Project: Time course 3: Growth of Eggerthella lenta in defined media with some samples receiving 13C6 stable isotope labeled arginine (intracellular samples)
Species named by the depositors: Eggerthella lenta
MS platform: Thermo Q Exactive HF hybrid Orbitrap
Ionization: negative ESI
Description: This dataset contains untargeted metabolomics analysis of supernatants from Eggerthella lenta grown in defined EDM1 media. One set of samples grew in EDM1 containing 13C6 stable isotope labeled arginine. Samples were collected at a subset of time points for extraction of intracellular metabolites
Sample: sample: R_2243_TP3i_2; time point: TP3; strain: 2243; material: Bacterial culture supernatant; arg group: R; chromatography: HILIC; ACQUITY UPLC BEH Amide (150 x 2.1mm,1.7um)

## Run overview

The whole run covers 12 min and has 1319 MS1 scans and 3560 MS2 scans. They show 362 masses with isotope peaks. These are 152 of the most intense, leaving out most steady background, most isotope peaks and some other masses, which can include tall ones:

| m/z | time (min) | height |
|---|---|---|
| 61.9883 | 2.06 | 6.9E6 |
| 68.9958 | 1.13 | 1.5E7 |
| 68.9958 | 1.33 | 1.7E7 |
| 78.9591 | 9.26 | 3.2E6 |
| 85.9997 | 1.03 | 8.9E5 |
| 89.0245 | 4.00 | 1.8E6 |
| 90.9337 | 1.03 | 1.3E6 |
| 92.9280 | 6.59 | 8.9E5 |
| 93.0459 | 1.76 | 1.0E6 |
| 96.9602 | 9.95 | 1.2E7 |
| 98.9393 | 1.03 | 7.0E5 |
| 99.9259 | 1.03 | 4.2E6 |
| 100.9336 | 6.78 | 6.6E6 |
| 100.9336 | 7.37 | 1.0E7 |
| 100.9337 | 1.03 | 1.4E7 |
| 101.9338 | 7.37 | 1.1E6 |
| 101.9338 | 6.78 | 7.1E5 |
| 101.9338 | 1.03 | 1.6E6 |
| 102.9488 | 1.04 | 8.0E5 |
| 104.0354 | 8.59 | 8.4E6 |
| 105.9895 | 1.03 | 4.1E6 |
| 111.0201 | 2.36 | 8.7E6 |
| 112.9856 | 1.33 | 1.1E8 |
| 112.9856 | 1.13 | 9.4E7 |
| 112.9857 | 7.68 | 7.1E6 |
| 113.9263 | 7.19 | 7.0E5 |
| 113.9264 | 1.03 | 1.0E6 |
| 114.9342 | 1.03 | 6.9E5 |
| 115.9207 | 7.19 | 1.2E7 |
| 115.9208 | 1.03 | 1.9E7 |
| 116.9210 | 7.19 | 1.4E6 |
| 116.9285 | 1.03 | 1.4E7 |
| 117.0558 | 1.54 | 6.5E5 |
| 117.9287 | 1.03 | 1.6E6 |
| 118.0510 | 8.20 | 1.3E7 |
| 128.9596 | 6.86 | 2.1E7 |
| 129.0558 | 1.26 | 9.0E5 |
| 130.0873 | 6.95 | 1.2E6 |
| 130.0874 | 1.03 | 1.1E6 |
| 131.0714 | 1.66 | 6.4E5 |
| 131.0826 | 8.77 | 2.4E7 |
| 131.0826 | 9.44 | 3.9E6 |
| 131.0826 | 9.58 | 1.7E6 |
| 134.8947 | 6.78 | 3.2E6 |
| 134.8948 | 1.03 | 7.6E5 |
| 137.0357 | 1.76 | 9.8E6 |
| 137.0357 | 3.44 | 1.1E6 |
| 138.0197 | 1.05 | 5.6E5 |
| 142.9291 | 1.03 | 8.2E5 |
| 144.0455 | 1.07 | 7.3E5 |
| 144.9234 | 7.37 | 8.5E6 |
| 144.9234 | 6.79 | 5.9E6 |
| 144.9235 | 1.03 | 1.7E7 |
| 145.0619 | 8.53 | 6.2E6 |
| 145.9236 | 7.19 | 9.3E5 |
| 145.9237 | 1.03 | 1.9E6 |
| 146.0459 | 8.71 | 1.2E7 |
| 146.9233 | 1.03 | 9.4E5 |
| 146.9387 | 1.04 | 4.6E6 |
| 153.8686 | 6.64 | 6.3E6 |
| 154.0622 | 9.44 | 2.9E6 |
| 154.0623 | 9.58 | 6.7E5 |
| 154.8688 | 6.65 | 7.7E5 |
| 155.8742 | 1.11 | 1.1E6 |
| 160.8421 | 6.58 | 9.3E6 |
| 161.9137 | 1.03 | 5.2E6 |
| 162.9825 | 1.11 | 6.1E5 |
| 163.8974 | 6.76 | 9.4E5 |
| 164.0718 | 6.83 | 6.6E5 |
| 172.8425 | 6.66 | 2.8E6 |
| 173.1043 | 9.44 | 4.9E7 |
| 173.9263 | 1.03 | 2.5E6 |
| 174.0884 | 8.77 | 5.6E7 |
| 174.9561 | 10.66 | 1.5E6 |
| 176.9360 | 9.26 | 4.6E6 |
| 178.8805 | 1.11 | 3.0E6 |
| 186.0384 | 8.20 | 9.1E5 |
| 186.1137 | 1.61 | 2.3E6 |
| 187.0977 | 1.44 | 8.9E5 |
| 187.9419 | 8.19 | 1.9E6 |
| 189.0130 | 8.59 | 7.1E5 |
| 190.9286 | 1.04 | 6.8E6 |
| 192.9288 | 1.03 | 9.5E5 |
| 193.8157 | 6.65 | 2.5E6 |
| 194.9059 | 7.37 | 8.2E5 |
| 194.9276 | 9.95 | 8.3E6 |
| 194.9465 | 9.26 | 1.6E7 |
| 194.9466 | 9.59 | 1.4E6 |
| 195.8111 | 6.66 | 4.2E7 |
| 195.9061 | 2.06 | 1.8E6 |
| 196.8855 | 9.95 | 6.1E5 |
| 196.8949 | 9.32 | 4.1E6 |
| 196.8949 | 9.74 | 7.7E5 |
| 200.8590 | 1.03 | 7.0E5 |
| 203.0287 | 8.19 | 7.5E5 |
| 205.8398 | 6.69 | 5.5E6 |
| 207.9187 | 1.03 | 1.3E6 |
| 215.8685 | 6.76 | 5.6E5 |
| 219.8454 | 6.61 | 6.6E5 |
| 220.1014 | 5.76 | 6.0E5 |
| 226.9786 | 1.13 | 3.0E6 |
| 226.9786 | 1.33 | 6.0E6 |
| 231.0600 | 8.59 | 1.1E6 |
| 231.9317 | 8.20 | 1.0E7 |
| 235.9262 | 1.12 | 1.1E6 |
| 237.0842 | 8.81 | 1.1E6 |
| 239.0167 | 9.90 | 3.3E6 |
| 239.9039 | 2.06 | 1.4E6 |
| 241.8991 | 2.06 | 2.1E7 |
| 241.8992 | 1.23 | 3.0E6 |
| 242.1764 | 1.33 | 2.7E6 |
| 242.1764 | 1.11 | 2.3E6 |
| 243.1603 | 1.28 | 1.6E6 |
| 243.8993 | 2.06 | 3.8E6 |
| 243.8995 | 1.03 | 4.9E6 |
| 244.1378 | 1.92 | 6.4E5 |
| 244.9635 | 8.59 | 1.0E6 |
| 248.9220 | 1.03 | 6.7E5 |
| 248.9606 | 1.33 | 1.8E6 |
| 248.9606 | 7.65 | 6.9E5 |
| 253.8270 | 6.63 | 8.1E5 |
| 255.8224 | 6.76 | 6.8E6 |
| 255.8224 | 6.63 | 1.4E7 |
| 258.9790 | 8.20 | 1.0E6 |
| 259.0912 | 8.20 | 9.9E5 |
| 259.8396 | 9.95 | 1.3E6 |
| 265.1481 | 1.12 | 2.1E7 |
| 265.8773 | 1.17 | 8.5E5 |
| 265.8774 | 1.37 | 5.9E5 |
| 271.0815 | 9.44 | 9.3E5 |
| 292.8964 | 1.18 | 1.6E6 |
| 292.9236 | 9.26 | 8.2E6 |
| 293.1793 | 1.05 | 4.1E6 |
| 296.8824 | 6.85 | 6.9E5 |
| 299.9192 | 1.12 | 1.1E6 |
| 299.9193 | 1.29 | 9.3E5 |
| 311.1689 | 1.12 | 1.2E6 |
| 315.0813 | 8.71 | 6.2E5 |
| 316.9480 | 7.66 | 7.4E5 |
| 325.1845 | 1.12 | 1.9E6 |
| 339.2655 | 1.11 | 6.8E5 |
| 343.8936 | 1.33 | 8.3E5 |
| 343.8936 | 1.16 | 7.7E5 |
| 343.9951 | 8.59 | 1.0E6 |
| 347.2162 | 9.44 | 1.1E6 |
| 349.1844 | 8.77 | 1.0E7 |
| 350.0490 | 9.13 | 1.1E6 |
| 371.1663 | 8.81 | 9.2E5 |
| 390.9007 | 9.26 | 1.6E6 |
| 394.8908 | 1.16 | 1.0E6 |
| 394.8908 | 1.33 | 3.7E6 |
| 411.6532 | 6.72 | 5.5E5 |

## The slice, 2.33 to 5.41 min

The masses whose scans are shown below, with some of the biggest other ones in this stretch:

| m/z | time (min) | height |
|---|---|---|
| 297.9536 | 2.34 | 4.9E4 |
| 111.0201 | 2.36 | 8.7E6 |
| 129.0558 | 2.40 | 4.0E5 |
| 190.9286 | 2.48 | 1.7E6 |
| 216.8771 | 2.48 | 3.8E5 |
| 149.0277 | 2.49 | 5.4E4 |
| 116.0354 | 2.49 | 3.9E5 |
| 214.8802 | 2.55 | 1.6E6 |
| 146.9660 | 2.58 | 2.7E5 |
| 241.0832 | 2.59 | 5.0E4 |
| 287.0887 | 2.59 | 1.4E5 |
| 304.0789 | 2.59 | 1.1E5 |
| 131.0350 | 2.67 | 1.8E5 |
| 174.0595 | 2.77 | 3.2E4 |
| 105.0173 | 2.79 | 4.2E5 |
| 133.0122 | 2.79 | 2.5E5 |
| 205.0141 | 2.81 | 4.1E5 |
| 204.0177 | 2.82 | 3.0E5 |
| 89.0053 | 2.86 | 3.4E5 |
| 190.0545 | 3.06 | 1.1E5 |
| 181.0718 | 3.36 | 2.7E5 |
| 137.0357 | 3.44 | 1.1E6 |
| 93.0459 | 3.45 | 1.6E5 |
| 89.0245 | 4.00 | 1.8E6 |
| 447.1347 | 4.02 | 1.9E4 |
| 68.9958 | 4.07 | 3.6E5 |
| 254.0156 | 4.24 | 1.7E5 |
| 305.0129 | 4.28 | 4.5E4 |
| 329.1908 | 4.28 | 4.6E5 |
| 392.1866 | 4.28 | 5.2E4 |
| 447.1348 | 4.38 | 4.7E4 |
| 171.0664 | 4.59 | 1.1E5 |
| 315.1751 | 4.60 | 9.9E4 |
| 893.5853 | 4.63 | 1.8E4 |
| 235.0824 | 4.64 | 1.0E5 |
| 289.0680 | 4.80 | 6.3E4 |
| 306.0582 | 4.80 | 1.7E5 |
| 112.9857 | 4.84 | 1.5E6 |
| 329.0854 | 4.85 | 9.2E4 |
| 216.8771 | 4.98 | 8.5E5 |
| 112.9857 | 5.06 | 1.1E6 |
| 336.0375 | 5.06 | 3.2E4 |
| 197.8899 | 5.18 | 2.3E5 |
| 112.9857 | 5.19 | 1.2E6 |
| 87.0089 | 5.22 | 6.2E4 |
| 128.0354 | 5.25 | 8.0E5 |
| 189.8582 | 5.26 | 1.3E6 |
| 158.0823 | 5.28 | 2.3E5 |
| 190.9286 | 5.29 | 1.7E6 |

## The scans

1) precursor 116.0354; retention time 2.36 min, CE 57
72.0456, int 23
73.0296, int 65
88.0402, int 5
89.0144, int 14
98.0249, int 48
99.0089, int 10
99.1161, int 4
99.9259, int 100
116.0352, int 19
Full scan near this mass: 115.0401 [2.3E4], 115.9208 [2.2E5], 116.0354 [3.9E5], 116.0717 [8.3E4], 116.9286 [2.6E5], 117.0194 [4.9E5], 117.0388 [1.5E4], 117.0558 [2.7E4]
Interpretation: Composition C4H6NO3-; not identified further.
Peak assignments: 116.0352: C4H6NO3- precursor; 99.0089: C4H3O3- loss of NH3; 98.0249: C4H4NO2- loss of H2O; 88.0402: C3H6NO2- loss of CO; 73.0296: C3H5O2- loss of HNCO; 72.0456: C3H6NO- loss of CO2

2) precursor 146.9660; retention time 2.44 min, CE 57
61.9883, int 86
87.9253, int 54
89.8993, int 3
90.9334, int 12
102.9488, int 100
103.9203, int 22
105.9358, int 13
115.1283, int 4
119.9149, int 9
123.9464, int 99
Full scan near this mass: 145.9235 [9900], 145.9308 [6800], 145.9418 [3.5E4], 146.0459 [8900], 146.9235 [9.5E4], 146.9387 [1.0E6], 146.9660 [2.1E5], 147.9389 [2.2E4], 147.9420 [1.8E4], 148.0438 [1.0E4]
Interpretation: Reads as inorganic or metal-containing ion. The spectrum may be mixed.

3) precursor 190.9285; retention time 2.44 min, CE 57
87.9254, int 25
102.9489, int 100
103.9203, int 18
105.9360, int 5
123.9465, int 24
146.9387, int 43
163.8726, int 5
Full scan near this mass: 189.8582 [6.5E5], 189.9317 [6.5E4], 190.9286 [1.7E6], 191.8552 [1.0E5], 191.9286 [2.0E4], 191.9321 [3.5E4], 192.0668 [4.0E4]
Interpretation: Reads as inorganic or metal-containing ion.

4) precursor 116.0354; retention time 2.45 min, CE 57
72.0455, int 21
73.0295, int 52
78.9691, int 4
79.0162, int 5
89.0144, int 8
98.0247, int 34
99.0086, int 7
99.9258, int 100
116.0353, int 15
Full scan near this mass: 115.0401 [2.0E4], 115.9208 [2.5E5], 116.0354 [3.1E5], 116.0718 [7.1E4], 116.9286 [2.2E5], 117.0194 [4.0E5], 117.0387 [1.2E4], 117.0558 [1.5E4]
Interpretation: Composition C4H6NO3-; not identified further. The spectrum may be mixed.
Peak assignments: 116.0353: C4H6NO3- precursor; 99.0086: C4H3O3- loss of NH3; 98.0247: C4H4NO2- loss of H2O; 73.0295: C3H5O2- loss of HNCO; 72.0455: C3H6NO- loss of CO2

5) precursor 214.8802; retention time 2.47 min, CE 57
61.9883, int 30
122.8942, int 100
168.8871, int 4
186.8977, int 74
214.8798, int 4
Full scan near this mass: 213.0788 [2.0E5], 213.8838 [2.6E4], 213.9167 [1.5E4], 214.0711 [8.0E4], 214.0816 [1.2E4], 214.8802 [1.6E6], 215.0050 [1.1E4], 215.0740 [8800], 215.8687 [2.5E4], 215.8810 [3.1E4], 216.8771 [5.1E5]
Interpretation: Reads as inorganic or metal-containing ion.

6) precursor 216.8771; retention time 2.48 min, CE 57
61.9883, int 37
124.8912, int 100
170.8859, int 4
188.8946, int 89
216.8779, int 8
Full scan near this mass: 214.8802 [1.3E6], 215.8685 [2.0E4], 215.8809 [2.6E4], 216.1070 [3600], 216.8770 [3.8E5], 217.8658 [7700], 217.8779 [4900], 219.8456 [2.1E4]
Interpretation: Reads as inorganic or metal-containing ion.

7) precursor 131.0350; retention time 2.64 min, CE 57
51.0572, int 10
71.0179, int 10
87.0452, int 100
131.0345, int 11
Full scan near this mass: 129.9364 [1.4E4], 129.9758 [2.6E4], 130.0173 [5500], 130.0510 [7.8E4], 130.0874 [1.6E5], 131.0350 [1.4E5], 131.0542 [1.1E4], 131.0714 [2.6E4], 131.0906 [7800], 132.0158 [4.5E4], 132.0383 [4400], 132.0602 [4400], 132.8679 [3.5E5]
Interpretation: Composition C5H7O4-; not identified further.
Peak assignments: 131.0345: C5H7O4- precursor; 87.0452: C4H7O2- loss of CO2

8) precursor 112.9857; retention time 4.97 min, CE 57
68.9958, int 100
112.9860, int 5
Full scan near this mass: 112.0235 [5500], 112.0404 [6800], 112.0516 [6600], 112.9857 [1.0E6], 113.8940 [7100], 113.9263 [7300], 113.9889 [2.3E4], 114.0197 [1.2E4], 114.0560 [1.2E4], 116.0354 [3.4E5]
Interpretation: [M-H]- of C2HF3O2, probably Trifluoroacetic acid, O=C(O)C(F)(F)F. This scan alone may not settle the call.
Ranked candidates for C2HF3O2 [M-H]-: Trifluoroacetic acid, O=C(O)C(F)(F)F, p=0.76; other, p=0.24
Peak assignments: 112.9860: C2F3O2- precursor; 68.9958: CF3- loss of CO2

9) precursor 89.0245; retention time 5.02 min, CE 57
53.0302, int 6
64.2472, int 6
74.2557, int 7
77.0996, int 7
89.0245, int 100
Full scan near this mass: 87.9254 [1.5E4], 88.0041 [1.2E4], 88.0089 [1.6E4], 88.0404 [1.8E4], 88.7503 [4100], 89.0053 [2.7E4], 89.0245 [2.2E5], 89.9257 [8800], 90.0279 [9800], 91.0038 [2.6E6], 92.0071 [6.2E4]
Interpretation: Best ion formula, uncertain: C3H5O3-. This scan alone may not settle the call.

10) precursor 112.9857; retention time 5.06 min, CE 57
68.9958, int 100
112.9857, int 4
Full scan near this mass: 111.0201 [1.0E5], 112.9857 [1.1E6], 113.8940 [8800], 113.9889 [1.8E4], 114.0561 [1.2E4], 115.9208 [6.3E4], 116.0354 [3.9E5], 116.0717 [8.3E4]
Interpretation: [M-H]- of C2HF3O2, probably Trifluoroacetic acid, O=C(O)C(F)(F)F. This scan alone may not settle the call.
Ranked candidates for C2HF3O2 [M-H]-: Trifluoroacetic acid, O=C(O)C(F)(F)F, p=0.76; other, p=0.24
Peak assignments: 112.9857: C2F3O2- precursor; 68.9958: CF3- loss of CO2

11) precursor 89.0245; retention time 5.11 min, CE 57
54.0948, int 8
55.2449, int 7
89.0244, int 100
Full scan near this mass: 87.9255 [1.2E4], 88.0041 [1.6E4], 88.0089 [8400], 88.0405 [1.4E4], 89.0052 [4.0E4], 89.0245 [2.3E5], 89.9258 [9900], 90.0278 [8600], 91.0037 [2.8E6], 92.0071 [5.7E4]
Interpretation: Best ion formula, uncertain: C3H5O3-. This scan alone may not settle the call.

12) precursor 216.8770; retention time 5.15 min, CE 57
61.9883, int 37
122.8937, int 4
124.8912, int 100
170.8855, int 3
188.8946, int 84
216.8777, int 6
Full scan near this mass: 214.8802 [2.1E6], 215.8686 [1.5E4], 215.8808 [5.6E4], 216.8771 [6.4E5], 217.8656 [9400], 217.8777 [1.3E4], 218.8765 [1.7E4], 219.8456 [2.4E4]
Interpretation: Reads as inorganic or metal-containing ion.

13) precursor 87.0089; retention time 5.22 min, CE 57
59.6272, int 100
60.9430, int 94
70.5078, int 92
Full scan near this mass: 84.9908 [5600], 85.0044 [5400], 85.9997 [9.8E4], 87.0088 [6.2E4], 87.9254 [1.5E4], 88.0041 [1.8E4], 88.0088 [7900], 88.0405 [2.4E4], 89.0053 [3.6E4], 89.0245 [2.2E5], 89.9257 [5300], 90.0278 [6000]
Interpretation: Best ion formula, uncertain: C3H3O3-. This scan alone may not settle the call. Much of the strong signal is not assigned to this ion.

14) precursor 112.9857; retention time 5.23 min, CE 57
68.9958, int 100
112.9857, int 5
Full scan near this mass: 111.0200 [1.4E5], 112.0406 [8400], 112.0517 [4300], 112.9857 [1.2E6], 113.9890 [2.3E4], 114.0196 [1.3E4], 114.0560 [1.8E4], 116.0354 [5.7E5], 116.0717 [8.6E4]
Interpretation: [M-H]- of C2HF3O2, probably Trifluoroacetic acid, O=C(O)C(F)(F)F. This scan alone may not settle the call.
Ranked candidates for C2HF3O2 [M-H]-: Trifluoroacetic acid, O=C(O)C(F)(F)F, p=0.76; other, p=0.24
Peak assignments: 112.9857: C2F3O2- precursor; 68.9958: CF3- loss of CO2

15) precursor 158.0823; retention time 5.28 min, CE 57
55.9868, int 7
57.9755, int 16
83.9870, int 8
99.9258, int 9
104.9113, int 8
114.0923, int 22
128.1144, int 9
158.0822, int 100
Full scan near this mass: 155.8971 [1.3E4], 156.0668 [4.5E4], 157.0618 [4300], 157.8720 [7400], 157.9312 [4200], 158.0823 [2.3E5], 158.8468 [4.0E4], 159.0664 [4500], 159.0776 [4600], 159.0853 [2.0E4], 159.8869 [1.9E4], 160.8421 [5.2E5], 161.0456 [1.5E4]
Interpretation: Ion C7H12NO3-, likely [M-H]- of C7H13NO3; structure open.

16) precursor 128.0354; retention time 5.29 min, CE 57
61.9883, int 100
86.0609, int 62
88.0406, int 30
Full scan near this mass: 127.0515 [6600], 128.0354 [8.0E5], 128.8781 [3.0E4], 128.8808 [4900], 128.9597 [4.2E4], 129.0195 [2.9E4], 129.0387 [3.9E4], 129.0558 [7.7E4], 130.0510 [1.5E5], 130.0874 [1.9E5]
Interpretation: Best ion formula, uncertain: C5H6NO3-.

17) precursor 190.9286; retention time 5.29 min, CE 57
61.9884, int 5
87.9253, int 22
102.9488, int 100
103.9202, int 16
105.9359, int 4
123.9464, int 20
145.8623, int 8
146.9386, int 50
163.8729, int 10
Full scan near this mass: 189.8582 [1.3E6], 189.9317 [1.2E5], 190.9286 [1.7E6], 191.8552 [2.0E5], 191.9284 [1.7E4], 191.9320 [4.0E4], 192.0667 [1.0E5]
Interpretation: Reads as inorganic or metal-containing ion.

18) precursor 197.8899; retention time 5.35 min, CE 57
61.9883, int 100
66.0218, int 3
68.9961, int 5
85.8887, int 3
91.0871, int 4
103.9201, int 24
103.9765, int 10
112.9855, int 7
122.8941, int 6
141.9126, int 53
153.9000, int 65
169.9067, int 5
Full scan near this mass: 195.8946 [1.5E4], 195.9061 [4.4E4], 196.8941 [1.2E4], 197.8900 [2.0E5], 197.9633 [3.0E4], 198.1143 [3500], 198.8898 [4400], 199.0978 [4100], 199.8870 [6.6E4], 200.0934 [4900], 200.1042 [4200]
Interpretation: Reads as inorganic or metal-containing ion.

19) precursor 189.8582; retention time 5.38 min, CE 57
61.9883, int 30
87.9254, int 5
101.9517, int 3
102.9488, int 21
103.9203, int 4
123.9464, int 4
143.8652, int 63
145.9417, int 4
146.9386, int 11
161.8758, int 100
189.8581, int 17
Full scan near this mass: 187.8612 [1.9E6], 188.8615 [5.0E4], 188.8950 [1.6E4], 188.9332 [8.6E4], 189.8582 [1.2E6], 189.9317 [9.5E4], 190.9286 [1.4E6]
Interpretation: Reads as inorganic or metal-containing ion.

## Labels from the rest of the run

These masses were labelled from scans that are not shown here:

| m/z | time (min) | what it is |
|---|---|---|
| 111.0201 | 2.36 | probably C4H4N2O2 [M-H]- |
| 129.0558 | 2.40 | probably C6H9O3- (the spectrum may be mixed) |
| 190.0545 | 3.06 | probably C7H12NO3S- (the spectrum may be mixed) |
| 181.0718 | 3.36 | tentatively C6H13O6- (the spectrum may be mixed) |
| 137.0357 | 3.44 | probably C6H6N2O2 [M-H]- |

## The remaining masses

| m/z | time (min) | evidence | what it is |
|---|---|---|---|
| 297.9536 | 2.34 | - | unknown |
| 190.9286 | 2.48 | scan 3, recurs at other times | probably an inorganic or metal-containing ion (perhaps background, or a peak's tail) |
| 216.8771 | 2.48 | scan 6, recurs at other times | probably an inorganic or metal-containing ion (perhaps background, or a peak's tail) |
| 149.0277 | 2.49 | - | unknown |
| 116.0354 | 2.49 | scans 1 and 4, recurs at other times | C4H6NO3- (perhaps background, or a peak's tail) |
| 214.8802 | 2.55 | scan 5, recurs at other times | probably an inorganic or metal-containing ion (perhaps background, or a peak's tail) |
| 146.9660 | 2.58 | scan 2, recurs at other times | probably an inorganic or metal-containing ion (perhaps background, or a peak's tail) |
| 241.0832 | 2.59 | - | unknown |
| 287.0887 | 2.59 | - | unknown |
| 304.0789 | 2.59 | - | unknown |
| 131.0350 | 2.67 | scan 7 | C5H7O4- |
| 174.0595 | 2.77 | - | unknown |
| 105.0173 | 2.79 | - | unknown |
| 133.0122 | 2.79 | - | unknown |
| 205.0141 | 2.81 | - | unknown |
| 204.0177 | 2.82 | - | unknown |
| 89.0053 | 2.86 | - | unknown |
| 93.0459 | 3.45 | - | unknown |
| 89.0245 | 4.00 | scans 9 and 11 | tentatively C3H5O3- |
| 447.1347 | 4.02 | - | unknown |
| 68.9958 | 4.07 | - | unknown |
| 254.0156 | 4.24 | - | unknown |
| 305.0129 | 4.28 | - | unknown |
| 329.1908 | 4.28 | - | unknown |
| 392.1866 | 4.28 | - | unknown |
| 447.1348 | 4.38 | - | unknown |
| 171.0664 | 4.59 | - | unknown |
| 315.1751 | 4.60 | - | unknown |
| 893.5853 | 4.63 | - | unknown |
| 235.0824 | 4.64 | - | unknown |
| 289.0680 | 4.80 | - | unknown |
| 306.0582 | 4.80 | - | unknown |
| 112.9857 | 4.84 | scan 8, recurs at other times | likely Trifluoroacetic acid, C2HF3O2 [M-H]-, usually a lab contaminant (perhaps background, or a peak's tail) |
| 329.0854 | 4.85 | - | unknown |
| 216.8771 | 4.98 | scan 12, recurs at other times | probably an inorganic or metal-containing ion (perhaps background, or a peak's tail) |
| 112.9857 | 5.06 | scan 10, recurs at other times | likely Trifluoroacetic acid, C2HF3O2 [M-H]-, usually a lab contaminant (perhaps background, or a peak's tail) |
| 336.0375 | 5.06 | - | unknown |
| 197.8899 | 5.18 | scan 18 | probably an inorganic or metal-containing ion |
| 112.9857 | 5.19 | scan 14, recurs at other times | likely Trifluoroacetic acid, C2HF3O2 [M-H]-, usually a lab contaminant (perhaps background, or a peak's tail) |
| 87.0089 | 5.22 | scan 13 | tentatively C3H3O3- (the spectrum may be mixed) |
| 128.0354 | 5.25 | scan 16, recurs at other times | tentatively C5H6NO3- (perhaps background, or a peak's tail) |
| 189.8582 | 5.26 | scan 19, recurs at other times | probably an inorganic or metal-containing ion (perhaps background, or a peak's tail) |
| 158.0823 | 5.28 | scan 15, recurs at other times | probably C7H13NO3 [M-H]- (perhaps background, or a peak's tail) |
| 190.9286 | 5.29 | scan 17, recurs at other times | probably an inorganic or metal-containing ion (perhaps background, or a peak's tail) |